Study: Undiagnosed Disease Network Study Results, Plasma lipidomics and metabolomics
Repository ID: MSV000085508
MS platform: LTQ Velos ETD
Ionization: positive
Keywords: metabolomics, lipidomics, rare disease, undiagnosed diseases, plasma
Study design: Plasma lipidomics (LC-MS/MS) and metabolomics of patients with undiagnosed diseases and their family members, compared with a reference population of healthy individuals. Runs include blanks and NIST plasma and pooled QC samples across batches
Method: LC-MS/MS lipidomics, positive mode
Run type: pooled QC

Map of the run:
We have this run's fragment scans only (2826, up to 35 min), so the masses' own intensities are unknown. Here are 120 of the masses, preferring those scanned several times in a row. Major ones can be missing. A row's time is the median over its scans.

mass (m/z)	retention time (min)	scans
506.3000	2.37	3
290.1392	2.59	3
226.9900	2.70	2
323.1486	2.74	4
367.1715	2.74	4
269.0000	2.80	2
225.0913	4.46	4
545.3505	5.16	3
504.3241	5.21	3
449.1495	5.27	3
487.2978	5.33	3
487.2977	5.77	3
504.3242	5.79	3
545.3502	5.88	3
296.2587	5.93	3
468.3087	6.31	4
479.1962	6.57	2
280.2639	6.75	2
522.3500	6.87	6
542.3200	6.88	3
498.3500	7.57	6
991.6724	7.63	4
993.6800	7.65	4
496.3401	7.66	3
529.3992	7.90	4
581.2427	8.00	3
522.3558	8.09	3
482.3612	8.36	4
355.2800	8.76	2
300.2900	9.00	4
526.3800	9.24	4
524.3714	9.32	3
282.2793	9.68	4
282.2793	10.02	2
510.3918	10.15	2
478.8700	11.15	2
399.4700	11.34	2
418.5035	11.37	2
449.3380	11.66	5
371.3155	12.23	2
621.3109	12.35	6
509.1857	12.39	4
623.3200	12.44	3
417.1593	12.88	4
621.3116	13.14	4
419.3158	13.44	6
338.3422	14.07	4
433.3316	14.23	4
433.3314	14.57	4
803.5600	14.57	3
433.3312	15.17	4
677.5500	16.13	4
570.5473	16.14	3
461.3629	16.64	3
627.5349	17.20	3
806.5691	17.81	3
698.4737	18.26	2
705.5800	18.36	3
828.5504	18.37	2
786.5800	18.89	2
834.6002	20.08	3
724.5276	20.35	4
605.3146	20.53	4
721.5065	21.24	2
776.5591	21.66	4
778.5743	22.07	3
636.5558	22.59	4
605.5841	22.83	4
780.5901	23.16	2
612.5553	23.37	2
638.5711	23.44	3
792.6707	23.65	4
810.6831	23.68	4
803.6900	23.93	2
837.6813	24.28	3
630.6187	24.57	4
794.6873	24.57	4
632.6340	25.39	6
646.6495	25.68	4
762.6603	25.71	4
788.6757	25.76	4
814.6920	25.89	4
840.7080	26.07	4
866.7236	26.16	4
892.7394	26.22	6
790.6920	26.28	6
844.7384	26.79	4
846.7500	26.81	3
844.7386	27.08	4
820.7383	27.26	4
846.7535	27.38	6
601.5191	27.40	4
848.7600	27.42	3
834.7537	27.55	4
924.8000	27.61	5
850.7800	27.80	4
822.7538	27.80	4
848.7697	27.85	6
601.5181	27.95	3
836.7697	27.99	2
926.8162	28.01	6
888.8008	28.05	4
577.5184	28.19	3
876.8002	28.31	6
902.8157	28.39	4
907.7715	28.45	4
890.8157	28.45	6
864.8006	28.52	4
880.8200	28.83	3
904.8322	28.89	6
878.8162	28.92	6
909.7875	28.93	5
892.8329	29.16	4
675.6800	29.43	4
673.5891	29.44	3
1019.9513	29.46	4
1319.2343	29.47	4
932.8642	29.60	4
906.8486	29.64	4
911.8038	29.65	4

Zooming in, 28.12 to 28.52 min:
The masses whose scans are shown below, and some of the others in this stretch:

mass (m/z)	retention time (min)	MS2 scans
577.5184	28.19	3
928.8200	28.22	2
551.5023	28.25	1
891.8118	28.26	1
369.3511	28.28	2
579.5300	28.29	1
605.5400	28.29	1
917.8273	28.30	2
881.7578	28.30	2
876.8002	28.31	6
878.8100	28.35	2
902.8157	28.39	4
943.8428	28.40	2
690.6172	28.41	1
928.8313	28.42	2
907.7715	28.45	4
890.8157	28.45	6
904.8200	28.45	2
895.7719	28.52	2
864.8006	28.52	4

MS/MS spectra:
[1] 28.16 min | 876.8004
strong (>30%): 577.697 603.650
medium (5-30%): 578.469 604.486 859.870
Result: Composition C55H106NO6+; not identified further. A better scan would help confirm this.

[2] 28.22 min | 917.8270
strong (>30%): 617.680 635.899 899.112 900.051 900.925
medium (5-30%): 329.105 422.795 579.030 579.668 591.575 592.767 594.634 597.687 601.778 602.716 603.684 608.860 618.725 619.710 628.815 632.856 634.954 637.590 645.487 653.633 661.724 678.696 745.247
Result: Tentative composition C57H109N2O6+. A better scan would help confirm this.

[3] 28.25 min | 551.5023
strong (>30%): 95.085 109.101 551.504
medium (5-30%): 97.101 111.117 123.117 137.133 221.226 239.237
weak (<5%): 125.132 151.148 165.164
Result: Composition C35H67O4+; not identified further. Class: Glycerolipids.
Annotated peaks: 95.085 C7H11+; 97.101 C7H13+; 109.101 C8H13+; 111.117 C8H15+; 123.117 C9H15+; 125.132 C9H17+; 137.133 C10H17+; 151.148 C11H19+; 165.164 C12H21+; 221.226 C16H29+; 239.237 C16H31O+; 551.504 C35H67O4+ (precursor)

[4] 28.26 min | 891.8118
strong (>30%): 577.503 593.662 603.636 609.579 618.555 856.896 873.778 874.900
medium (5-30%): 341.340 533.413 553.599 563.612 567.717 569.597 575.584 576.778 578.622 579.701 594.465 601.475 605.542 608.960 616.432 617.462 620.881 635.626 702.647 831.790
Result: Tentative composition C55H107N2O6+. This ion alone may not settle the call.

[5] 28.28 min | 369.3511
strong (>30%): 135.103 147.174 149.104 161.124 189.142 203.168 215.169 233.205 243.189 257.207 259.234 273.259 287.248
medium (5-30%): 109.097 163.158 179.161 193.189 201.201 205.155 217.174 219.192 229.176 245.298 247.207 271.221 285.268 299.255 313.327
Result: Tentative composition C27H45+. A better scan would help confirm this. Much of the strong signal is not assigned to this ion.

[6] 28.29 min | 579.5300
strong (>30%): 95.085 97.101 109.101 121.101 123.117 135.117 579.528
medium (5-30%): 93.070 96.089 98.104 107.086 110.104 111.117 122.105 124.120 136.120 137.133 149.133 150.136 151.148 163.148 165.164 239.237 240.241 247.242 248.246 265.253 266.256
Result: Small ions: 165.164 C12H21+, 163.148 C12H19+, 151.148 C11H19+, 149.133 C11H17+, 137.133 C10H17+, 135.117 C10H15+, 123.117 C9H15+, 121.101 C9H13+, 111.117 C8H15+, 109.101 C8H13+, 107.086 C8H11+, 97.101 C7H13+, 95.085 C7H11+, 93.070 C7H9+.

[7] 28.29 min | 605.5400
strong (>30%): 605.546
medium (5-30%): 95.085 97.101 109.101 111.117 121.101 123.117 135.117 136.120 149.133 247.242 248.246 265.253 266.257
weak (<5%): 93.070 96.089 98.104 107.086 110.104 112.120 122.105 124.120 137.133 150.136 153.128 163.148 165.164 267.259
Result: Ranked ion formulas (unconfirmed): C41H69N2O+ 0.16. Small ions: 165.164 C12H21+, 163.148 C12H19+, 153.128 C10H17O+, 149.133 C11H17+, 137.133 C10H17+, 135.117 C10H15+, 123.117 C9H15+, 121.101 C9H13+, 111.117 C8H15+, 109.101 C8H13+, 107.086 C8H11+, 97.101 C7H13+, 95.085 C7H11+, 93.070 C7H9+.

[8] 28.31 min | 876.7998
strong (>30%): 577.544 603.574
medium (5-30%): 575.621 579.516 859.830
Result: Composition C55H106NO6+; not identified further. A better scan would help confirm this.

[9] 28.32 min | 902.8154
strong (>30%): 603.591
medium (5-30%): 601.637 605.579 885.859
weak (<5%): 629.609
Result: Composition C57H108NO6+; not identified further. A better scan would help confirm this.

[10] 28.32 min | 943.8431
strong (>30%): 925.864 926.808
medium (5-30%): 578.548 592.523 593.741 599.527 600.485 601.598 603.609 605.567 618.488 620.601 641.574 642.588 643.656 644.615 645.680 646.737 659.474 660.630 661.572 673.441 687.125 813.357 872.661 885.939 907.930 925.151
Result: Tentative composition C59H111N2O6+. This ion alone may not settle the call.

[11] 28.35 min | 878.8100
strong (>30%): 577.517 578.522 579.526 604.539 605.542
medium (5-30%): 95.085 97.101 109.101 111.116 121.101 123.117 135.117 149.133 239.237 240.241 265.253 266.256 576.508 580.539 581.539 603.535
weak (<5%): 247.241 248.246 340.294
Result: Tentative composition C55H106NO6+. What was isolated is the M+2 isotope of that ion.

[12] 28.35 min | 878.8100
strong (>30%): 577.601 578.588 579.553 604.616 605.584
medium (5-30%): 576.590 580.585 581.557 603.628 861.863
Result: Tentative composition C55H106NO6+. What was isolated is the M+2 isotope of that ion.

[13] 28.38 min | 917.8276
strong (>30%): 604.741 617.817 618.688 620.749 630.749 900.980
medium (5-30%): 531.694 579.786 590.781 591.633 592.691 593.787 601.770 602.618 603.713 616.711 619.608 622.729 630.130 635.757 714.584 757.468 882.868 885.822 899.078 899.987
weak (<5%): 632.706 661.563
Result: Tentative composition C57H109N2O6+. This ion alone may not settle the call.

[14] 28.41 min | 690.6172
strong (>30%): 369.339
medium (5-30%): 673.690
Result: Tentative composition C47H80NO2+. A better scan would help confirm this.
Annotated peaks: 369.339 C26H43N+•

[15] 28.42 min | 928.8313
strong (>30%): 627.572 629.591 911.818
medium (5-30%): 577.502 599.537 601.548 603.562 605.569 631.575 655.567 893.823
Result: Tentative composition C59H110NO6+. A better scan would help confirm this.

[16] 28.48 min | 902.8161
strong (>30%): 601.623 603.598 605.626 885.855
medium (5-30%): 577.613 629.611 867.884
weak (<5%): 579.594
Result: Tentative composition C57H108NO6+. A better scan would help confirm this.

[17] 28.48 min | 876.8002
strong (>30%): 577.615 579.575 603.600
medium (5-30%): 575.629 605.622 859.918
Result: Composition C55H106NO6+; not identified further. A better scan would help confirm this.

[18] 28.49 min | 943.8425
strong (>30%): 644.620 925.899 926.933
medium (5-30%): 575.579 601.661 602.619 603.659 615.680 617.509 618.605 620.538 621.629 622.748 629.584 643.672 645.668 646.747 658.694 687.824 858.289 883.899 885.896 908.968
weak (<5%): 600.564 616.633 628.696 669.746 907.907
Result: Tentative composition C59H111N2O6+. This ion alone may not settle the call.

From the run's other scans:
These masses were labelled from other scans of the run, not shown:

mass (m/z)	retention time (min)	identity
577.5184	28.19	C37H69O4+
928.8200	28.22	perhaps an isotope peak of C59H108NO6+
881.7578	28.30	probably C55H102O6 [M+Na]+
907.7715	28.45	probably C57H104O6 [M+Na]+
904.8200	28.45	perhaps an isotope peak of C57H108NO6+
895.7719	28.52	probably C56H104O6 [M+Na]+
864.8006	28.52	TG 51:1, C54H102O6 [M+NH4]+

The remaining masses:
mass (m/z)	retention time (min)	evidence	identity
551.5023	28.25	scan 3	C35H67O4+
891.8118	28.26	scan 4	tentatively C55H107N2O6+
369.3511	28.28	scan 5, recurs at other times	tentatively C27H45+ (the spectrum may be mixed) (perhaps background, or a peak's tail)
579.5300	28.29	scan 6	unknown
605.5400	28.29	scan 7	unknown
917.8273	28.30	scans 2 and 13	tentatively C57H109N2O6+
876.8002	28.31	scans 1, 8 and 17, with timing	probably [M+NH4]+ of the molecule that gives 881.7578 (C55H102O6)
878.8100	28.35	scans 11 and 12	perhaps an isotope peak of C55H106NO6+
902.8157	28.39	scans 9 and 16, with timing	probably [M+NH4]+ of the molecule that gives 907.7715 (C57H104O6)
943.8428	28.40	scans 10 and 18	tentatively C59H111N2O6+
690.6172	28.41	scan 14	tentatively C47H80NO2+
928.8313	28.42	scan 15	tentatively C59H110NO6+
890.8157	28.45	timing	probably [M+NH4]+ of the molecule that gives 895.7719 (C56H104O6)

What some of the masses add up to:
- At 28.30 min, 2 masses probably come from one molecule, C55H102O6: 881.7578 [M+Na]+ and 876.8002 [M+NH4]+.
- At 28.45 min, 2 masses probably come from one molecule, C57H104O6: 907.7715 [M+Na]+ and 902.8157 [M+NH4]+.
- At 28.52 min, 2 masses probably come from one molecule, C56H104O6: 895.7719 [M+Na]+ and 890.8157 [M+NH4]+.